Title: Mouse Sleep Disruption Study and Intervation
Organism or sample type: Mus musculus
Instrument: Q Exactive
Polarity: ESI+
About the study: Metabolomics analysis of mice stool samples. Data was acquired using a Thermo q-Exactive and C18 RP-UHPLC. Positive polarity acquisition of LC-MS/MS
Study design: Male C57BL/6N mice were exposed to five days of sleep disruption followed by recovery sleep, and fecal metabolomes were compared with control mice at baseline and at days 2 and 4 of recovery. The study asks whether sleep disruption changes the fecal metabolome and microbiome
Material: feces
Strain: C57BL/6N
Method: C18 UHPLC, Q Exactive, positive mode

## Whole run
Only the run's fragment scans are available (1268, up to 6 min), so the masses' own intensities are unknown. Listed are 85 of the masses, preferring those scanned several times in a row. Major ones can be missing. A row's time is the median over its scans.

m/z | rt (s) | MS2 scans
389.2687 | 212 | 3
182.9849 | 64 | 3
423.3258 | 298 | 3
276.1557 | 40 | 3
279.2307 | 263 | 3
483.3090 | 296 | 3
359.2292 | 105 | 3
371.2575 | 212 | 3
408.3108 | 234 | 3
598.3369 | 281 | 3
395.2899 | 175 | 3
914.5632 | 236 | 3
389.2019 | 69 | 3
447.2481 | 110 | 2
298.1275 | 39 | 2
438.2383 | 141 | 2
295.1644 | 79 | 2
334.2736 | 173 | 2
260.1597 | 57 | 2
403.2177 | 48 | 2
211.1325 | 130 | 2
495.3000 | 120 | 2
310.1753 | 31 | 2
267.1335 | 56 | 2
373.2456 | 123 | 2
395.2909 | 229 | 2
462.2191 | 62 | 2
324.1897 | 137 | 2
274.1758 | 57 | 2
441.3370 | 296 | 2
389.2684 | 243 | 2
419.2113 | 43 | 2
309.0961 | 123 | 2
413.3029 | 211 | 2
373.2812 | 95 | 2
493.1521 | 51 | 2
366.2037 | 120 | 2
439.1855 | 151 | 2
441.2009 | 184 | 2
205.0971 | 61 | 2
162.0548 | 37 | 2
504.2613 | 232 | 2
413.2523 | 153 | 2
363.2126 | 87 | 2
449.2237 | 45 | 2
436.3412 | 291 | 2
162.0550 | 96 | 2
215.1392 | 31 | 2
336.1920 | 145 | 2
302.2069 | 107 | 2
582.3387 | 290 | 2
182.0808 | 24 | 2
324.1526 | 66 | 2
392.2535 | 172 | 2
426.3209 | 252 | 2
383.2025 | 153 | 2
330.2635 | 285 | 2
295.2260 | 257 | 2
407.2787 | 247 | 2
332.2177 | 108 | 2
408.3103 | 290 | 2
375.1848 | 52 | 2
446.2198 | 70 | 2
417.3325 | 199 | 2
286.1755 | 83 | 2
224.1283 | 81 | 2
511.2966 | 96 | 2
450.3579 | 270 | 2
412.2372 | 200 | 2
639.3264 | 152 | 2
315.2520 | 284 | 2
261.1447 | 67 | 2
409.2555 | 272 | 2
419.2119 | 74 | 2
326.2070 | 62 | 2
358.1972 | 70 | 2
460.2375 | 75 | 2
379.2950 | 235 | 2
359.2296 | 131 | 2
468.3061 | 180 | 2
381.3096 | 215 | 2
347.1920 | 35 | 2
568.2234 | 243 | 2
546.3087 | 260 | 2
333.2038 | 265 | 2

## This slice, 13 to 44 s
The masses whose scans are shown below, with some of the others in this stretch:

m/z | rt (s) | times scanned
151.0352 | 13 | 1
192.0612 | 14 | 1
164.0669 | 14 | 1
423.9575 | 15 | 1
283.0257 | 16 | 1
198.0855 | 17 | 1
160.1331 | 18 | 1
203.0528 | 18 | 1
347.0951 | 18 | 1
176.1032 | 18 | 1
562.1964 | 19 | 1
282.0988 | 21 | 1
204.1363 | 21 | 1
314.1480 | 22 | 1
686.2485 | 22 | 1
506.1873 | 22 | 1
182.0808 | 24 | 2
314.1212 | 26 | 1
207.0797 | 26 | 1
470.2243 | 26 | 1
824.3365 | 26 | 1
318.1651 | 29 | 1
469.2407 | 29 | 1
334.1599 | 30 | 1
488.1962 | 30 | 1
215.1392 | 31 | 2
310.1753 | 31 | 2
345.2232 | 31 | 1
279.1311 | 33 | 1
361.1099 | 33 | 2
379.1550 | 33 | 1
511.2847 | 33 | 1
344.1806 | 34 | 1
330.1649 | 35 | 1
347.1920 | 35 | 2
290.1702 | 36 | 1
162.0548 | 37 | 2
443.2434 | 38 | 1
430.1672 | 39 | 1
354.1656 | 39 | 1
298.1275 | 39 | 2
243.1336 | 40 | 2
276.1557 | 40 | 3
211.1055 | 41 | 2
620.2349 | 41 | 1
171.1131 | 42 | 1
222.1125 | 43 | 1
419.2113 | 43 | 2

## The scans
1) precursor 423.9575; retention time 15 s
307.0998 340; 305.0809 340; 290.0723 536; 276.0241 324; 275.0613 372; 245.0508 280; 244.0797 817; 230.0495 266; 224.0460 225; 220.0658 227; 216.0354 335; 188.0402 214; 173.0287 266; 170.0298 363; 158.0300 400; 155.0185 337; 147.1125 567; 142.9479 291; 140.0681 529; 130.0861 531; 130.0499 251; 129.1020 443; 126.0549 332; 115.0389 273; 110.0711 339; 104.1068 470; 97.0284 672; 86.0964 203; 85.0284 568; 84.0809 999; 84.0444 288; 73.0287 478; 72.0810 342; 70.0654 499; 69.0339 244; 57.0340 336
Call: Small ions: 147.1125 C6H15N2O2+, 130.0499 C5H8NO3+, 115.0389 C5H7O3+, 110.0711 C5H8N3+, 104.1068 C5H14NO+, 97.0284 C5H5O2+, 86.0964 C5H12N+, 85.0284 C4H5O2+, 84.0809 C5H10N+, 84.0444 C4H6NO+, 73.0287 C3H5O2+, 72.0810 C4H10N+, 70.0654 C4H8N+, 69.0339 C4H5O+, 57.0340 C3H5O+. Commonly read as 110.0711 (histidine immonium), 104.1068 (choline), 86.0964 (leucine or isoleucine immonium), though other structures fit. Formula: undetermined. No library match.

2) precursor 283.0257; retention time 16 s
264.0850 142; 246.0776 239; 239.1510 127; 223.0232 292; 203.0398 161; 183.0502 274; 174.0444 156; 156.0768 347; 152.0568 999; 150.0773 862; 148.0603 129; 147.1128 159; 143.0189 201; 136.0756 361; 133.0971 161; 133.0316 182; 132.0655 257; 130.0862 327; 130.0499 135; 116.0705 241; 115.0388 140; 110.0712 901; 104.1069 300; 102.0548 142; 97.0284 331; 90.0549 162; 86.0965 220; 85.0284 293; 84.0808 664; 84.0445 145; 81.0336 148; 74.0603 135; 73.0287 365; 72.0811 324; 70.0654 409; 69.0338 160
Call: Small ions: 115.0388 C5H7O3+, 85.0284 C4H5O2+, 81.0336 C5H5O+, 74.0603 C3H8NO+, 73.0287 C3H5O2+, 72.0811 C4H10N+, 70.0654 C4H8N+, 69.0338 C4H5O+. Commonly read as 70.0654 (proline immonium), though other structures fit. Formula: undetermined. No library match.

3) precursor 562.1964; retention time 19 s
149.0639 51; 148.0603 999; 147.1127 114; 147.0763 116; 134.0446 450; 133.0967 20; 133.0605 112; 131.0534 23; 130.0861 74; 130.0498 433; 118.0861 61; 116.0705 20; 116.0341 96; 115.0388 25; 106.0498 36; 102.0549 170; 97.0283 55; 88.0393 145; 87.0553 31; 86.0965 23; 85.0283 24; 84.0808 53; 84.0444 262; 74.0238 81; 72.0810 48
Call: Small ions: 147.1127 C6H15N2O2+, 147.0763 C5H11N2O3+, 130.0498 C5H8NO3+, 118.0861 C5H12NO2+, 116.0341 C4H6NO3+, 102.0549 C4H8NO2+, 88.0393 C3H6NO2+, 84.0808 C5H10N+, 84.0444 C4H6NO+, 74.0238 C2H4NO2+. Commonly read as 84.0444 (glutamate or glutamine fragment), though other structures fit. Formula: undetermined. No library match.

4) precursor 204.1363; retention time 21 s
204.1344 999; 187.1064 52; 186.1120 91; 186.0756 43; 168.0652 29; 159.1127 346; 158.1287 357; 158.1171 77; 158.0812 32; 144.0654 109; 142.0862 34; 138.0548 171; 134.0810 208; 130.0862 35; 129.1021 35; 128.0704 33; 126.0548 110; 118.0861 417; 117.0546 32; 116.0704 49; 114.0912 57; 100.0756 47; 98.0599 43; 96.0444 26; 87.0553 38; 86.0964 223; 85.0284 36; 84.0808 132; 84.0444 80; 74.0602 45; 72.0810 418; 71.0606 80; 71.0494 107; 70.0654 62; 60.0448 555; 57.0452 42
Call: Small ions: 158.0812 C7H12NO3+, 86.0964 C5H12N+, 84.0808 C5H10N+, 84.0444 C4H6NO+, 74.0602 C3H8NO+, 72.0810 C4H10N+, 71.0606 C3H7N2+, 71.0494 C4H7O+, 70.0654 C4H8N+, 60.0448 C2H6NO+, 57.0452 C2H5N2+. Commonly read as 86.0964 (leucine or isoleucine immonium), 84.0808 (lysine or pipecolate immonium), though other structures fit. Formula: undetermined. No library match.

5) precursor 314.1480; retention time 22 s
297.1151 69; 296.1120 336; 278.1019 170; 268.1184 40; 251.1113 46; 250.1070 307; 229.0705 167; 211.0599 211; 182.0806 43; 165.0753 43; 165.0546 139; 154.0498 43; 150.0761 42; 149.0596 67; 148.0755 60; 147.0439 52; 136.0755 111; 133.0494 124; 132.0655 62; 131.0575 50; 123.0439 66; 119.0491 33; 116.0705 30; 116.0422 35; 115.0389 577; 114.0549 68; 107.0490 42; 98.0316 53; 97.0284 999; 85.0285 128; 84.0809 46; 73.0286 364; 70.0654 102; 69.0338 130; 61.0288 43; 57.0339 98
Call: Small ions: 132.0655 C5H10NO3+, 115.0389 C5H7O3+, 114.0549 C5H8NO2+, 85.0285 C4H5O2+, 73.0286 C3H5O2+, 70.0654 C4H8N+, 69.0338 C4H5O+, 57.0339 C3H5O+. Formula: undetermined. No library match.

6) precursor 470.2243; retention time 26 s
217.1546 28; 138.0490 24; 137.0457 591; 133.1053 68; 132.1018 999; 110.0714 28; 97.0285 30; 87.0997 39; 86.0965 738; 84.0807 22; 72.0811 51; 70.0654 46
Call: Small ions: 86.0965 C5H12N+, 72.0811 C4H10N+. Commonly read as 86.0965 (leucine or isoleucine immonium), though other structures fit. Formula: undetermined. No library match.

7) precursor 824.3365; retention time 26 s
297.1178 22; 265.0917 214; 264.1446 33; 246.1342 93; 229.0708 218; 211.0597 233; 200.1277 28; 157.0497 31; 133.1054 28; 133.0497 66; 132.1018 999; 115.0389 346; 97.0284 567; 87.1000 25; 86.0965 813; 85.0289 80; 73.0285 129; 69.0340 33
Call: Small ions: 115.0389 C5H7O3+, 86.0965 C5H12N+, 85.0289 C4H5O2+, 73.0285 C3H5O2+. Commonly read as 86.0965 (leucine or isoleucine immonium), though other structures fit. Formula: undetermined. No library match.

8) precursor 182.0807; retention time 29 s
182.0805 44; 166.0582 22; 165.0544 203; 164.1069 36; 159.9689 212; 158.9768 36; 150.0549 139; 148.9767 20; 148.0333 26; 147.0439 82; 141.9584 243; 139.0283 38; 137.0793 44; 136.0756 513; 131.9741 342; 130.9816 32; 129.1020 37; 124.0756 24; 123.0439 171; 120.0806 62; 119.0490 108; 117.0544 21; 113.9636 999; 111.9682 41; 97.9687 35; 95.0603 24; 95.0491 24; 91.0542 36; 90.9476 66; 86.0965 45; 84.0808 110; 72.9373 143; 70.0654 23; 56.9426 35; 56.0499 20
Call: The ion is C9H12NO3+. May be an in-source fragment. Some main peaks are unassigned, so the spectrum may be mixed.

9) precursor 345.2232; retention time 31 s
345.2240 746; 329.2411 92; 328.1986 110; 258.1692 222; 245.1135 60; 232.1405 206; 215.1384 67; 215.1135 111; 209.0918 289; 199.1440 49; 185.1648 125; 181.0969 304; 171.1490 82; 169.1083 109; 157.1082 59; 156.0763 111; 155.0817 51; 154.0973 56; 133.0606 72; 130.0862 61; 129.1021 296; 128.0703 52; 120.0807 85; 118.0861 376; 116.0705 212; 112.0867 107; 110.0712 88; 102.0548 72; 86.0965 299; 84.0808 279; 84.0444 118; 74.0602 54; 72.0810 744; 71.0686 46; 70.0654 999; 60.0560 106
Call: Likely formula C14H28N6O4 ([M+H]+, ion C14H29N6O4+).
Peak formulas, by exact mass:
  70.0654 C4H8N+
  72.0810 C4H10N+
  74.0602 C3H8NO+
  84.0444 C4H6NO+
  84.0808 C5H10N+
  86.0965 C5H12N+
  102.0548 C4H8NO2+
  110.0712 C5H8N3+
  112.0867 C5H10N3+
  116.0705 C5H10NO2+
  118.0861 C5H12NO2+
  120.0807 C8H10N+
  128.0703 C6H10NO2+
  129.1021 C6H13N2O+
  130.0862 C6H12NO2+
  133.0606 C4H9N2O3+
  154.0973 C7H12N3O+
  155.0817 C7H11N2O2+
  156.0763 C6H10N3O2+
  157.1082 C6H13N4O+
  169.1083 C7H13N4O+
  171.1490 C9H19N2O+
  181.0969 C9H13N2O2+
  185.1648 C10H21N2O+
  199.1440 C10H19N2O2+
  215.1135 C8H15N4O3+
  215.1384 C10H19N2O3+
  232.1405 C8H18N5O3+
  328.1986 C14H26N5O4+ loss of NH3
  345.2240 C14H29N6O4+ (precursor)
Possible structures for C14H28N6O4 [M+H]+ (probability):
  Arg-Gly-Leu, CC(C)CC(NC(=O)CNC(=O)C(N)CCCN=C(N)N)C(=O)O (0.06)
  Arg-Gly-Ile, CCC(C)C(NC(=O)CNC(=O)C(N)CCCN=C(N)N)C(=O)O (0.04)
  none of these (0.90)

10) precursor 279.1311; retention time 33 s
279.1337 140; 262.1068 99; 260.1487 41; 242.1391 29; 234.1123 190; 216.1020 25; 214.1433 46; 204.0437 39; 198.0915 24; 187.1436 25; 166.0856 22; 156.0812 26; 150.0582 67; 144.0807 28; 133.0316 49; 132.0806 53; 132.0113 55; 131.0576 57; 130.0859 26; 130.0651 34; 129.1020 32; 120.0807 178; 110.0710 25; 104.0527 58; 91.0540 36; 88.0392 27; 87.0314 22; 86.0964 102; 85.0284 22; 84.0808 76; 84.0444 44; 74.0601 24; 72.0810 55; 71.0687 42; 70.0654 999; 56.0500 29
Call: Small ions: 120.0807 C8H10N+, 86.0964 C5H12N+, 84.0808 C5H10N+, 72.0810 C4H10N+, 70.0654 C4H8N+. Commonly read as 120.0807 (phenylalanine immonium), 70.0654 (proline immonium), though other structures fit. Formula: undetermined. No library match.

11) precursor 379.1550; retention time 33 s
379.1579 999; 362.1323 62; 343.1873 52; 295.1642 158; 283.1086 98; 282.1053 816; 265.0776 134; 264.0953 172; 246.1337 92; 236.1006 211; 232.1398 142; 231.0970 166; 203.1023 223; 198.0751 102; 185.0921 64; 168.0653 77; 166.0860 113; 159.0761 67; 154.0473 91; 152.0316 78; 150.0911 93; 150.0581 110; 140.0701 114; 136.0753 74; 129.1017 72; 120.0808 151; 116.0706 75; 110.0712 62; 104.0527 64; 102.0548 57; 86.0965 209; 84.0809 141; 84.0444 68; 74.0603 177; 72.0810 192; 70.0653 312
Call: Small ions: 159.0761 C6H11N2O3+, 120.0808 C8H10N+, 116.0706 C5H10NO2+, 102.0548 C4H8NO2+, 86.0965 C5H12N+, 84.0809 C5H10N+, 84.0444 C4H6NO+, 74.0603 C3H8NO+, 72.0810 C4H10N+, 70.0653 C4H8N+. Commonly read as 120.0808 (phenylalanine immonium), 86.0965 (leucine or isoleucine immonium), 84.0809 (lysine or pipecolate immonium), though other structures fit. Formula: undetermined. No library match.

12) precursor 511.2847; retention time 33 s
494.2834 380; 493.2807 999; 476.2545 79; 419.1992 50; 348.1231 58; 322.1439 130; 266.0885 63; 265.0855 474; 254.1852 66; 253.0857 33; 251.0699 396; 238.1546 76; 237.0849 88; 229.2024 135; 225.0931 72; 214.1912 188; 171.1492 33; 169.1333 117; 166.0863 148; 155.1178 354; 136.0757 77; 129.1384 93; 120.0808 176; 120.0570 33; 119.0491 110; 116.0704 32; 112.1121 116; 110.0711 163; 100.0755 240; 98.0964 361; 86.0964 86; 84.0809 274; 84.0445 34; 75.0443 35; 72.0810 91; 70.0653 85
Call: Small ions: 136.0757 C8H10NO+, 129.1384 C7H17N2+, 120.0808 C8H10N+, 112.1121 C7H14N+, 110.0711 C5H8N3+, 98.0964 C6H12N+, 86.0964 C5H12N+, 84.0809 C5H10N+, 72.0810 C4H10N+, 70.0653 C4H8N+. Commonly read as 120.0808 (phenylalanine immonium), 110.0711 (histidine immonium), 84.0809 (lysine or pipecolate immonium), though other structures fit. Formula: undetermined. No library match.

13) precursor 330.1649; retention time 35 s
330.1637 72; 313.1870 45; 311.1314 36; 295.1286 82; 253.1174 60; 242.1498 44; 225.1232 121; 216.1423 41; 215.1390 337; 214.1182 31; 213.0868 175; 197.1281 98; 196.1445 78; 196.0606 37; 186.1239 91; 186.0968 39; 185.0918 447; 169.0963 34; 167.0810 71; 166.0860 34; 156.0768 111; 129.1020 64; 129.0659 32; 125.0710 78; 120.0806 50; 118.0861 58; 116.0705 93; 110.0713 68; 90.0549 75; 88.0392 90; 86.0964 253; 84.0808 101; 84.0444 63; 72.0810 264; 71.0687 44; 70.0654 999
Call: Tentatively Asp-Pro-Val, CC(C)C(NC(=O)C1CCCN1C(=O)C(N)CC(=O)O)C(=O)O or a related isomer (C14H23N3O6, [M+H]+). Class: Carboxylic acids and derivatives.
Peak formulas, by exact mass:
  70.0654 C4H8N+
  72.0810 C4H10N+
  84.0444 C4H6NO+
  84.0808 C5H10N+
  86.0964 C5H12N+
  88.0392 C3H6NO2+
  90.0549 C3H8NO2+
  110.0713 C5H8N3+
  116.0705 C5H10NO2+
  118.0861 C5H12NO2+
  120.0806 C8H10N+
  125.0710 C6H9N2O+
  129.1020 C6H13N2O+
  156.0768 C6H10N3O2+
  167.0810 C8H11N2O2+
  185.0918 C8H13N2O3+
  186.1239 C8H16N3O2+
  196.1445 C10H18N3O+
  197.1281 C10H17N2O2+
  213.0868 C9H13N2O4+
  215.1390 C10H19N2O3+
  225.1232 C11H17N2O3+
  242.1498 C11H20N3O3+ loss of C3H4O3
  253.1174 C12H17N2O4+ loss of C2H7NO2
  295.1286 C14H19N2O5+ loss of H2O + NH3
  330.1637 C14H24N3O6+ (precursor)

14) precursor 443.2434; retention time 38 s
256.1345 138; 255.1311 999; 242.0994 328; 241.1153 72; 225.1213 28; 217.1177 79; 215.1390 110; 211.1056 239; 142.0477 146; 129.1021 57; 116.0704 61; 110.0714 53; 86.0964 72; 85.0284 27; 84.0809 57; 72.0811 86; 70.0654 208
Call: Small ions: 116.0704 C5H10NO2+, 86.0964 C5H12N+, 84.0809 C5H10N+, 72.0811 C4H10N+, 70.0654 C4H8N+. Commonly read as 70.0654 (proline immonium), though other structures fit. Formula: undetermined. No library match.

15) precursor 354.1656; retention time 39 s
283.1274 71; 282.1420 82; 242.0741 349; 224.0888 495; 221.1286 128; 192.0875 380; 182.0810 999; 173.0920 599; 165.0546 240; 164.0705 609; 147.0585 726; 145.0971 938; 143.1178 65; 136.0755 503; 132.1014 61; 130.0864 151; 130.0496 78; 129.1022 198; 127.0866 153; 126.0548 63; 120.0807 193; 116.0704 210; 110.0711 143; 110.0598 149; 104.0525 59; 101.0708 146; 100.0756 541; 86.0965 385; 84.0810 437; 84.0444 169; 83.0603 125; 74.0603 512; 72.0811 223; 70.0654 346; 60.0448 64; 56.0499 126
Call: Likely formula C16H23N3O6 ([M+H]+, ion C16H24N3O6+).
Peak formulas, by exact mass:
  56.0499 C3H6N+
  60.0448 C2H6NO+
  70.0654 C4H8N+
  72.0811 C4H10N+
  74.0603 C3H8NO+
  83.0603 C4H7N2+
  84.0444 C4H6NO+
  84.0810 C5H10N+
  86.0965 C5H12N+
  100.0756 C5H10NO+
  101.0708 C4H9N2O+
  110.0598 C6H8NO+
  110.0711 C5H8N3+
  116.0704 C5H10NO2+
  120.0807 C8H10N+
  126.0548 C6H8NO2+
  127.0866 C6H11N2O+
  129.1022 C6H13N2O+
  130.0496 C5H8NO3+
  130.0864 C6H12NO2+
  132.1014 C6H14NO2+
  136.0755 C8H10NO+
  143.1178 C7H15N2O+
  145.0971 C6H13N2O2+
  164.0705 C9H10NO2+
  165.0546 C9H9O3+
  173.0920 C7H13N2O3+
  182.0810 C9H12NO3+
  192.0875 C7H14NO5+
  221.1286 C12H17N2O2+
  224.0888 C6H14N3O6+
  283.1274 C13H19N2O5+ loss of C3H5NO
Possible structures for C16H23N3O6 [M+H]+ (probability):
  Thr-Ala-Tyr, CC(NC(=O)C(N)C(C)O)C(=O)NC(Cc1ccc(O)cc1)C(=O)O (0.11)
  Ala-Thr-Tyr, CC(N)C(=O)NC(C(=O)NC(Cc1ccc(O)cc1)C(=O)O)C(C)O (0.09)
  none of these (0.80)

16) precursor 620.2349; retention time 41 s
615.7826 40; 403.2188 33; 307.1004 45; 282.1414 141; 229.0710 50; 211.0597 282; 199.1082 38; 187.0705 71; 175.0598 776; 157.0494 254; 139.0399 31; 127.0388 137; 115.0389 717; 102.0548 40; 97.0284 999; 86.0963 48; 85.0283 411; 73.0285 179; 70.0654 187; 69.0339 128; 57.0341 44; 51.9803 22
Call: Small ions: 115.0389 C5H7O3+, 85.0283 C4H5O2+, 73.0285 C3H5O2+, 70.0654 C4H8N+, 69.0339 C4H5O+. Commonly read as 70.0654 (proline immonium), though other structures fit. Candidate ion formulas, none certain: C30H38NO13+ 0.27. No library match.

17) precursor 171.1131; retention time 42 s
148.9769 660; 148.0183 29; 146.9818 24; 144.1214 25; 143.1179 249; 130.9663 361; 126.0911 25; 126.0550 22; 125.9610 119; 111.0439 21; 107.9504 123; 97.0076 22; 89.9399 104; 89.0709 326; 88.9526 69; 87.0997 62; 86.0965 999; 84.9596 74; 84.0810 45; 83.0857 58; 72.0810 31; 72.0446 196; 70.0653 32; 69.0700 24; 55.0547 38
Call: Likely formula C8H14N2O2 ([M+H]+, ion C8H15N2O2+).
Peak formulas, by exact mass:
  72.0446 C3H6NO+ loss of C5H9NO
  83.0857 C6H11+ loss of C2H4N2O2
  84.0810 C5H10N+ loss of C3H5NO2
  86.0965 C5H12N+ loss of C3H3NO2
  89.0709 C3H9N2O+ loss of C5H6O
  143.1179 C7H15N2O+ loss of CO
Possible structures for C8H14N2O2 [M+H]+ (probability):
  2-methyl-5-propan-2-yl-2,5-dihydropyrazine-3,6-diol, CC1N=C(O)C(C(C)C)N=C1O (0.12)
  3-(2-methylpropyl)piperazine-2,5-dione, CC(C)CC1NC(=O)CNC1=O (0.04)
  none of these (0.84)

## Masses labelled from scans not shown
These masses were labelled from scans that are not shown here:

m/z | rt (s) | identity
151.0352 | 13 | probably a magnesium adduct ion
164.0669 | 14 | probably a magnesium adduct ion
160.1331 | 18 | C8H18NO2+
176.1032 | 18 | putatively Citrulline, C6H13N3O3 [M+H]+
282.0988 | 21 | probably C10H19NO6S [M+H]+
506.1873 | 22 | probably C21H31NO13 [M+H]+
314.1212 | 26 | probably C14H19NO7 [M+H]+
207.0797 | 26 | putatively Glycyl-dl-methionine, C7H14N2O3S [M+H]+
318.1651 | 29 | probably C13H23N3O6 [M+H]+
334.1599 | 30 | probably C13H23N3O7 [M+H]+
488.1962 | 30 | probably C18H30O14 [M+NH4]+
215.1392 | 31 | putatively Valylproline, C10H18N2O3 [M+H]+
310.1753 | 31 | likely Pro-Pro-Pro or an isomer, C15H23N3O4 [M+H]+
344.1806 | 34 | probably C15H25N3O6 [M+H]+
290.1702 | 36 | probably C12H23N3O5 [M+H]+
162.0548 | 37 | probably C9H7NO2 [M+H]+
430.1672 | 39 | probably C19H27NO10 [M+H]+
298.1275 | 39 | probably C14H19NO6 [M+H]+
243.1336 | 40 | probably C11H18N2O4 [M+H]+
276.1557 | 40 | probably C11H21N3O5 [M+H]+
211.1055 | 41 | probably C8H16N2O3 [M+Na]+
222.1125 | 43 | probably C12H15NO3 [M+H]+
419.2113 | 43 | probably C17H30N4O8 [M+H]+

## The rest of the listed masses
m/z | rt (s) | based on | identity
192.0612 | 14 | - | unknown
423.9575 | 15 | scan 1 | unknown
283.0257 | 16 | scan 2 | unknown
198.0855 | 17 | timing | probably [M+Na]+ of the molecule that gives 176.1032 (putatively Citrulline)
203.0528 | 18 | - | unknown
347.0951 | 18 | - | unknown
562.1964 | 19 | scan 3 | unknown
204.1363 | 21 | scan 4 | unknown
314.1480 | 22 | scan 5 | unknown
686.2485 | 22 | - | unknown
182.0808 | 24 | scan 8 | probably C9H12NO3+ (the spectrum may be mixed)
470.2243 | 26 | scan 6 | unknown
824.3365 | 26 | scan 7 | unknown
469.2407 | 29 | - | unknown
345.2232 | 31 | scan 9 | probably C14H28N6O4 [M+H]+
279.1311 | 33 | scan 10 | unknown
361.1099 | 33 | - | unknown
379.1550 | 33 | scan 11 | unknown
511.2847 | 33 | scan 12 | unknown
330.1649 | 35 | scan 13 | tentatively Asp-Pro-Val or an isomer, C14H23N3O6 [M+H]+
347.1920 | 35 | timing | probably [M+NH4]+ of the molecule that gives 330.1649 (tentatively Asp-Pro-Val or an isomer)
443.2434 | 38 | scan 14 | unknown
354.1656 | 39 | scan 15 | probably C16H23N3O6 [M+H]+
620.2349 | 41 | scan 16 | unknown
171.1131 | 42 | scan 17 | probably C8H14N2O2 [M+H]+

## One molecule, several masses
- At 18 s, 2 masses probably come from one molecule, putatively Citrulline (C6H13N3O3): 176.1032 [M+H]+ and 198.0855 [M+Na]+.
- At 35 s, 2 masses probably come from one molecule, tentatively Asp-Pro-Val or an isomer (C14H23N3O6): 330.1649 [M+H]+ and 347.1920 [M+NH4]+.